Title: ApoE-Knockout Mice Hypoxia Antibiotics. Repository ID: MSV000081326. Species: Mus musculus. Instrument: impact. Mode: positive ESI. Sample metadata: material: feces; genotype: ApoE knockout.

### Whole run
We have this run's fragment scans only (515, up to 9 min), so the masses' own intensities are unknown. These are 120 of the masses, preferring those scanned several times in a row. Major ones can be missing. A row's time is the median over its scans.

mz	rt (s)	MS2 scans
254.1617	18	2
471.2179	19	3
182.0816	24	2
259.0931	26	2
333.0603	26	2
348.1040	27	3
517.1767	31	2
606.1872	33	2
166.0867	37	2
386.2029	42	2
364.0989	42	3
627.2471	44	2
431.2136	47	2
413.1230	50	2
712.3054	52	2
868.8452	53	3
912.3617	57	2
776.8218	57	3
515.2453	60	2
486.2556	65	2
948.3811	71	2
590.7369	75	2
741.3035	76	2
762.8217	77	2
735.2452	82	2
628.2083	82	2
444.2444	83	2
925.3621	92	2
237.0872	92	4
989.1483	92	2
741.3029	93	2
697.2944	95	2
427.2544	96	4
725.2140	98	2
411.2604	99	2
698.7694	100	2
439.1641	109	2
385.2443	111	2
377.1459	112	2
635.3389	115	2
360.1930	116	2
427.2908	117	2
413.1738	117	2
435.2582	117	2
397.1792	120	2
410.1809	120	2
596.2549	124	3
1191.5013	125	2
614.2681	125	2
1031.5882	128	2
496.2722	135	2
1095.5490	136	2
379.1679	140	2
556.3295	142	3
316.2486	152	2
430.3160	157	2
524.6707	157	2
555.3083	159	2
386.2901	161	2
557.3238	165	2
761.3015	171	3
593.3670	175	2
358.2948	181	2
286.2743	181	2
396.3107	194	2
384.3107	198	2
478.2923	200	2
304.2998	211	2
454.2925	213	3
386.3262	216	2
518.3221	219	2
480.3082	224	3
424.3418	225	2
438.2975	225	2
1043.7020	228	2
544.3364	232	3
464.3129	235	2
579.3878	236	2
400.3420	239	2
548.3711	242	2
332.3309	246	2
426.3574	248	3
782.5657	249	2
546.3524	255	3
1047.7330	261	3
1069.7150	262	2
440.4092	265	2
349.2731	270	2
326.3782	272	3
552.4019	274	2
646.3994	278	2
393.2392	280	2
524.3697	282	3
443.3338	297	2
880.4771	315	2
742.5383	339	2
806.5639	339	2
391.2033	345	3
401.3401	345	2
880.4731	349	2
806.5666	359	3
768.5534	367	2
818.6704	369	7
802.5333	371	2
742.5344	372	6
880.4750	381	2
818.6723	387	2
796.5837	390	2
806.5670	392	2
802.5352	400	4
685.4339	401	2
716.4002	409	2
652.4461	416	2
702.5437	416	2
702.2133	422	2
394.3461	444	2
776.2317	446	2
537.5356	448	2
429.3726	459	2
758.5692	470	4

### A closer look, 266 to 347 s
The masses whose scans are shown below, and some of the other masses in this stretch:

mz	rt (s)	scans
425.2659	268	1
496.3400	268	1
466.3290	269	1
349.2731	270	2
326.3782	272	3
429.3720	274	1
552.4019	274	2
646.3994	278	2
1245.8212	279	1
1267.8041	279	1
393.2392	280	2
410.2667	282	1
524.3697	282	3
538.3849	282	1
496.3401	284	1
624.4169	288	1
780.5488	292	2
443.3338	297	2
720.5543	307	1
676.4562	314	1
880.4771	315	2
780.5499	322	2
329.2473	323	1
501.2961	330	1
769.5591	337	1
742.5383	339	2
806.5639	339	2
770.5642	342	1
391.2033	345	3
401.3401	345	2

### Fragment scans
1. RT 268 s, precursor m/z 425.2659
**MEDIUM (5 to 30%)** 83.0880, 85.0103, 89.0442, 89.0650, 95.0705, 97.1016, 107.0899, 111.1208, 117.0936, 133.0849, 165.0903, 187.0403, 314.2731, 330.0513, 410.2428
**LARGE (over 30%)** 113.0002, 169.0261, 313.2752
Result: [M+H]+ of C20H41O7P; a weak lead is CCCCCCCCCCCCCCCC(=O)OCC(O)COP(=O)(O)OC or something close to it.
Annotated peaks: 313.2752 = C19H37O3+ loss of CH5O4P; 169.0261 = C4H10O5P+; 165.0903 = C10H13O2+; 113.0002 = CH6O4P+; 97.1016 = C7H13+

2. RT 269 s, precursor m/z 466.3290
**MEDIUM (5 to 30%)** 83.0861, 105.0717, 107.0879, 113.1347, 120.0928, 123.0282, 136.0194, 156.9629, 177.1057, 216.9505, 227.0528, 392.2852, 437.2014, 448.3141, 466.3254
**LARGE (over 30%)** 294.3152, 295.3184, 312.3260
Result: Tentatively the lipid LPE O-18:1 (C23H48NO6P, [M+H]+). This scan alone may not settle the call.
Annotated peaks: 466.3254 = C23H49NO6P+ (precursor); 312.3260 = C20H42NO+ loss of C3H7O5P; 294.3152 = C20H40N+ loss of C3H9O6P; 83.0861 = C6H11+

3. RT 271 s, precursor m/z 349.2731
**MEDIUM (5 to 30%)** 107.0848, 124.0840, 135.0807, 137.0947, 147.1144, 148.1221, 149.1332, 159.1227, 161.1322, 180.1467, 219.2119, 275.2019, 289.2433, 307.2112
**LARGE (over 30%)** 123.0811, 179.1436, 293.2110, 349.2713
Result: Losses from the precursor: C4H8 to 293.2110. Candidate ion formulas, none certain: C22H37O3+, score 0.83. Assuming C22H37O3+: assigned ions: 293.2110 C18H29O3+, 275.2019 C18H27O2+, 219.2119 C16H27+, 179.1436 C12H19O+, 161.1322 C12H17+, 149.1332 C11H17+, 135.0807 C9H11O+, 123.0811 C8H11O+, 107.0848 C8H11+. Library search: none.

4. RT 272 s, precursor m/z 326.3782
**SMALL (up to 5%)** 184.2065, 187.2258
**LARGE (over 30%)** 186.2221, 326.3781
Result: Didecyl-dimethylammonium, CCCCCCCCCC[N+](C)(C)CCCCCCCCCC or a close isomer (C22H48N, [M]+).
Candidates for C22H48N [M]+, with the chance of each: 0.48 Didecyl-dimethylammonium, CCCCCCCCCC[N+](C)(C)CCCCCCCCCC; 0.52 none of these
Annotated peaks: 326.3781 = C22H48N+ (precursor); 186.2221 = C12H28N+ loss of C10H20; 184.2065 = C12H26N+ loss of C10H22

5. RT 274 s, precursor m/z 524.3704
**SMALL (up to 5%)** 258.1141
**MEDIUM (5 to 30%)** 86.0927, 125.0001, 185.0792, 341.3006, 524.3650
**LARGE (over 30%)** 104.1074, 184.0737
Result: Fragments are those of a lysophosphatidylcholine. Mass fits LPC 18:0, C26H54NO7P, as [M+H]+.
Annotated peaks: 184.0737 = C5H15NO4P+; 125.0001 = C2H6O4P+; 104.1074 = C5H14NO+

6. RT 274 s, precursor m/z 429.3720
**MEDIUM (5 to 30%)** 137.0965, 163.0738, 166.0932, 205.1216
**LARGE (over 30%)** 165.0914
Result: Composition C29H49O2+; not identified further. This scan alone may not settle the call.
Annotated peaks: 205.1216 = C13H17O2+; 165.0914 = C10H13O2+; 137.0965 = C9H13O+

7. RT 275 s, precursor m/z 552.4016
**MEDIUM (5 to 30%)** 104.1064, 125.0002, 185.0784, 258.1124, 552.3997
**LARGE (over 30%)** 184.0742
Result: Lipid: LPC 20:0 (C28H58NO7P, [M+H]+).
Annotated peaks: 552.3997 = C28H59NO7P+ (precursor); 184.0742 = C5H15NO4P+; 125.0002 = C2H6O4P+; 104.1064 = C5H14NO+

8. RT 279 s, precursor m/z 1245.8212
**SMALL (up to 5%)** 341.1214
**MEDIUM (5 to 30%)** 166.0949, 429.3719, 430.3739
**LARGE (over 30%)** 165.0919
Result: Tentative composition C70H117O18+.
Annotated peaks: 429.3719 = C29H49O2+; 341.1214 = C16H21O8+; 165.0919 = C10H13O2+

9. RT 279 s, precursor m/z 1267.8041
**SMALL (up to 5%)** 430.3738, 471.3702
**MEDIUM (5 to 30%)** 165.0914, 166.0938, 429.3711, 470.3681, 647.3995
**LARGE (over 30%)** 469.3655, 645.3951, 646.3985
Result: Composition C70H116NaO18+; not identified further. Much of the strong signal is not assigned to this ion.

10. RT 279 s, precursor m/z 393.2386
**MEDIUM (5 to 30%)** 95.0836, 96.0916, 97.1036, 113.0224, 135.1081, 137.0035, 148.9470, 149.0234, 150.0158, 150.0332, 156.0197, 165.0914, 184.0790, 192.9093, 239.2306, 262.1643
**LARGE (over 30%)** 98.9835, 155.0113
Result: Tentative composition C19H38O6P+. This scan alone may not settle the call.
Annotated peaks: 165.0914 = C10H13O2+; 155.0113 = C3H8O5P+; 149.0234 = C8H5O3+; 113.0224 = C5H5O3+; 98.9835 = H4O4P+

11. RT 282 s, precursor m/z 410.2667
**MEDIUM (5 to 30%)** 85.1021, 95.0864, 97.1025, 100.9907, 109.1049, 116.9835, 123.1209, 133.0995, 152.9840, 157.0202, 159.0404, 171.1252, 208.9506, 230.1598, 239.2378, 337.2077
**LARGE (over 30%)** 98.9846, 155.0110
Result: [M+NH4]+ of C19H37O6P; a weak lead is CPA(16:0/0:0), CCCCCCCCCCCCCCCC(=O)OCC1COP(=O)(O)O1 or something close to it.
Annotated peaks: 239.2378 = C16H31O+ loss of C3H10NO5P; 155.0110 = C3H8O5P+; 98.9846 = H4O4P+; 95.0864 = C7H11+; 85.1021 = C6H13+

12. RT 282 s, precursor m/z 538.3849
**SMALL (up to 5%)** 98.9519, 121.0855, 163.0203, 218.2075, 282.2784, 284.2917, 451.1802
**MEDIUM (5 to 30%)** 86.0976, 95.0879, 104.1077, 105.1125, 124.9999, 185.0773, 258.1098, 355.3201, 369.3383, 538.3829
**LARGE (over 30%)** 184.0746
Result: Fragments are those of a lysophosphatidylcholine. Mass fits LPC 19:0, C27H56NO7P, as [M+H]+.
Annotated peaks: 538.3829 = C27H57NO7P+ (precursor); 355.3201 = C22H43O3+ loss of C5H14NO4P; 282.2784 = C18H36NO+; 258.1098 = C8H21NO6P+; 124.9999 = C2H6O4P+; 121.0855 = C5H13O3+; 104.1077 = C5H14NO+

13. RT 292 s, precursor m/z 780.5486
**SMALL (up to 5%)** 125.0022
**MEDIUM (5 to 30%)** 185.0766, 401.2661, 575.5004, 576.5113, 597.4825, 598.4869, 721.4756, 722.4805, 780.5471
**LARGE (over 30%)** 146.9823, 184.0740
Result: Tentative composition C42H80NNaO8P+.
Annotated peaks: 780.5471 = C42H80NNaO8P+ (precursor); 721.4756 = C39H71NaO8P+ loss of C3H9N; 146.9823 = C2H5NaO4P+

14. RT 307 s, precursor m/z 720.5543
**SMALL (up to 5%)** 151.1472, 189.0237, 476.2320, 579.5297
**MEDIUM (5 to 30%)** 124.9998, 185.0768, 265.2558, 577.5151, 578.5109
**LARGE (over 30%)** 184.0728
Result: Lipid: PC 31:0 (C39H78NO8P, [M+H]+).
Annotated peaks: 184.0728 = C5H15NO4P+; 151.1472 = C11H19+; 124.9998 = C2H6O4P+

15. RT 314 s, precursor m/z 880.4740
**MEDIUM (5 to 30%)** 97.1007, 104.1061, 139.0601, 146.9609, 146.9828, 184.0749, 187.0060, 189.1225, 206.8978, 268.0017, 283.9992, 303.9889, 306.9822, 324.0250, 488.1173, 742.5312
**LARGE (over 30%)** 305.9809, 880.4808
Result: Low-mass fragments fit 104.1061 C5H14NO+, 97.1007 C7H13+. No confident formula. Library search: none.

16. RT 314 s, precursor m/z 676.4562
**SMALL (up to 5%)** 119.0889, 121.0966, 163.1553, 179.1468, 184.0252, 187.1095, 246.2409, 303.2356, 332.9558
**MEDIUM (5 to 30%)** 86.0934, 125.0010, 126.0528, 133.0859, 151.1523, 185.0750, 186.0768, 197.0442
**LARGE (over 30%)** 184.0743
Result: Likely formula C35H66NO9P ([M+H]+, ion C35H67NO9P+). This scan alone may not settle the call.
Annotated peaks: 197.0442 = C9H9O5+; 184.0743 = C5H15NO4P+

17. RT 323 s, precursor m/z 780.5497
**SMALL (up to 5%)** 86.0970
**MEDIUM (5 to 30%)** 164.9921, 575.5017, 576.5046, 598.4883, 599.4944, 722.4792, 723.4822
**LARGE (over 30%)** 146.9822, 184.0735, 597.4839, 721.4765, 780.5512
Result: Tentatively the lipid PC 34:2 (C42H80NO8P, [M+Na]+).
Annotated peaks: 780.5512 = C42H80NNaO8P+ (precursor); 721.4765 = C39H71NaO8P+ loss of C3H9N; 164.9921 = C2H7NaO5P+; 146.9822 = C2H5NaO4P+; 86.0970 = C5H12N+

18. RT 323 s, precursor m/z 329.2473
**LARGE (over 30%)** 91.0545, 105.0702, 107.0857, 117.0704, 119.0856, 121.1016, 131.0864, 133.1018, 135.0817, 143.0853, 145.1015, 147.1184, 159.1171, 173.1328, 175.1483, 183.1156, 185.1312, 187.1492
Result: Composition C22H33O2+; not identified further.
Annotated peaks: 187.1492 = C14H19+ loss of C8H14O2; 175.1483 = C13H19+ loss of C9H14O2; 173.1328 = C13H17+ loss of C9H16O2; 159.1171 = C12H15+ loss of C10H18O2; 145.1015 = C11H13+ loss of C11H20O2; 143.0853 = C11H11+ loss of C11H22O2; 133.1018 = C10H13+ loss of C12H20O2; 131.0864 = C10H11+ loss of C12H22O2; 121.1016 = C9H13+; 119.0856 = C9H11+; 117.0704 = C9H9+; 107.0857 = C8H11+; 105.0702 = C8H9+; 91.0545 = C7H7+

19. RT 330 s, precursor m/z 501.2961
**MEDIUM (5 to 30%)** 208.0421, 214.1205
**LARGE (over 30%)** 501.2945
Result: Tentative composition C24H47NaO7P+. Another ion of the same compound would help confirm this.

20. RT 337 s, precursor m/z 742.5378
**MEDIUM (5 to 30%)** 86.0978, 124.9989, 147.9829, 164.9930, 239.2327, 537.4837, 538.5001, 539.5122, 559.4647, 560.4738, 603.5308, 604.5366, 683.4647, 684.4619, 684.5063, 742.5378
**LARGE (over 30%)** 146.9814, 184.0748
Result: Tentative composition C39H78NNaO8P+. Likely class: Glycerophospholipids.
Annotated peaks: 742.5378 = C39H78NNaO8P+ (precursor); 683.4647 = C36H69NaO8P+ loss of C3H9N; 603.5308 = C37H72NaO4+ loss of C2H6NO4P; 538.5001 = C37H64NO+; 537.4837 = C32H66NaO4+; 184.0748 = C12H10NO+; 164.9930 = C2H7NaO5P+; 146.9814 = C2H5NaO4P+

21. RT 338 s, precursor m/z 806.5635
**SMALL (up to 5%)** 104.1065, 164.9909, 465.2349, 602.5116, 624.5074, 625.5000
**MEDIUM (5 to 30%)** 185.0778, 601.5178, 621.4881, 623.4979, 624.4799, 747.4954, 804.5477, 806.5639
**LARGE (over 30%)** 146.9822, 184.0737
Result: Likely formula C46H80NO8P ([M+H]+, ion C46H81NO8P+). Likely class: Glycerophospholipids.
Annotated peaks: 806.5639 = C46H81NO8P+ (precursor); 747.4954 = C43H72O8P+ loss of C3H9N; 601.5178 = C39H69O4+; 184.0737 = C5H15NO4P+; 104.1065 = C5H14NO+

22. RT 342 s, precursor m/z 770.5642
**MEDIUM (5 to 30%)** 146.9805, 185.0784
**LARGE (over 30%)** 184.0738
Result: Likely formula C43H80NO8P ([M+H]+, ion C43H81NO8P+). Likely class: Glycerophospholipids. This scan alone may not settle the call.
Annotated peaks: 184.0738 = C5H15NO4P+

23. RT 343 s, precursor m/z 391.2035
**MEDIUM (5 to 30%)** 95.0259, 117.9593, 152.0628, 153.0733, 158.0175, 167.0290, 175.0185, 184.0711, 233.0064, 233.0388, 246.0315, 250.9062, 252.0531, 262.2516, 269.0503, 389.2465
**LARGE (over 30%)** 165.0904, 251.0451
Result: Composition C22H32O4P+; not identified further.

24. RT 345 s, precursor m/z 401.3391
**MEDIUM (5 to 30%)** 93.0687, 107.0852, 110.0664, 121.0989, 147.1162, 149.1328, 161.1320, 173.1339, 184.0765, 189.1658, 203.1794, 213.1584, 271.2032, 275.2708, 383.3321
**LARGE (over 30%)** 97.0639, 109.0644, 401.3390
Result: Tentative composition C27H45O2+.
Candidates for C27H44O2 [M+H]+, with the chance of each: 0.12 7-alpha-hydroxy-4-cholesten-3-one, CC(C)CCCC(C)C1CCC2C3C(O)CC4=CC(=O)CCC4(C)C3CCC12C; 0.09 CC(C)CC(O)CC(C)C1CCC2C3CCC4=CC(=O)CCC4(C)C3CCC12C; 0.06 CCC(CCC(C)(C)O)C1CCC2C3CCC4=CC(=O)CCC4(C)C3CCC12C; 0.05 3-oxocholest-4-en-26-ol, CC(CO)CCCC(C)C1CCC2C3CCC4=CC(=O)CCC4(C)C3CCC12C; 0.68 none of these
Annotated peaks: 401.3390 = C27H45O2+ (precursor); 383.3321 = C27H43O+ loss of H2O; 203.1794 = C15H23+ loss of C12H22O2; 161.1320 = C12H17+; 149.1328 = C11H17+; 147.1162 = C11H15+; 109.0644 = C7H9O+; 107.0852 = C8H11+; 97.0639 = C6H9O+

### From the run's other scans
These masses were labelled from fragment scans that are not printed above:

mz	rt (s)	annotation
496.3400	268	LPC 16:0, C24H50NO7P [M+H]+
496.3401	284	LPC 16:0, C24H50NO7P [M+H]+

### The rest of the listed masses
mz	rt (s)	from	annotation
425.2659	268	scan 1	tentatively CCCCCCCCCCCCCCCC(=O)OCC(O)COP(=O)(O)OC or an isomer, C20H41O7P [M+H]+
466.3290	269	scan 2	tentatively LPE O-18:1, C23H48NO6P [M+H]+
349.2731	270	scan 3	unknown
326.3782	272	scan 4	Didecyl-dimethylammonium or an isomer, C22H48N [M]+, usually a lab contaminant
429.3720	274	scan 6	probably C29H49O2+
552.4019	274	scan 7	LPC 20:0, C28H58NO7P [M+H]+
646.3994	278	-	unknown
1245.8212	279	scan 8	tentatively C70H117O18+
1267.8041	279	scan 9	probably C70H116NaO18+ (the spectrum may be mixed)
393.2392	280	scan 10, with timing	probably [M+H]+ of the molecule that gives 410.2667 (tentatively CPA(16:0/0:0) or an isomer)
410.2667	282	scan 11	tentatively CPA(16:0/0:0) or an isomer, C19H37O6P [M+NH4]+
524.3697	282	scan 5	LPC 18:0, C26H54NO7P [M+H]+
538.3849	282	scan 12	LPC 19:0, C27H56NO7P [M+H]+
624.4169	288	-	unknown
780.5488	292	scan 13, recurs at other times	tentatively C42H80NNaO8P+ (perhaps background, or a peak's tail)
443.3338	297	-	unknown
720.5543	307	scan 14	PC 31:0, C39H78NO8P [M+H]+
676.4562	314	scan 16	probably C35H66NO9P [M+H]+
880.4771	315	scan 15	unknown
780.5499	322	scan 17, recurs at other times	tentatively PC 34:2, C42H80NO8P [M+Na]+ (perhaps background, or a peak's tail)
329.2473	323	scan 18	C22H33O2+
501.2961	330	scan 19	tentatively C24H47NaO7P+
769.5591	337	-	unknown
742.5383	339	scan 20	tentatively C39H78NNaO8P+
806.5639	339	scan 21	probably C46H80NO8P [M+H]+
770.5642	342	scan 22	probably C43H80NO8P [M+H]+
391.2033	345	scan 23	probably C22H32O4P+
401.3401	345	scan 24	tentatively C27H45O2+

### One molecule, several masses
- At 282 s, 2 masses probably come from one molecule, tentatively CPA(16:0/0:0) or an isomer (C19H37O6P): 410.2667 [M+NH4]+ and 393.2392 [M+H]+.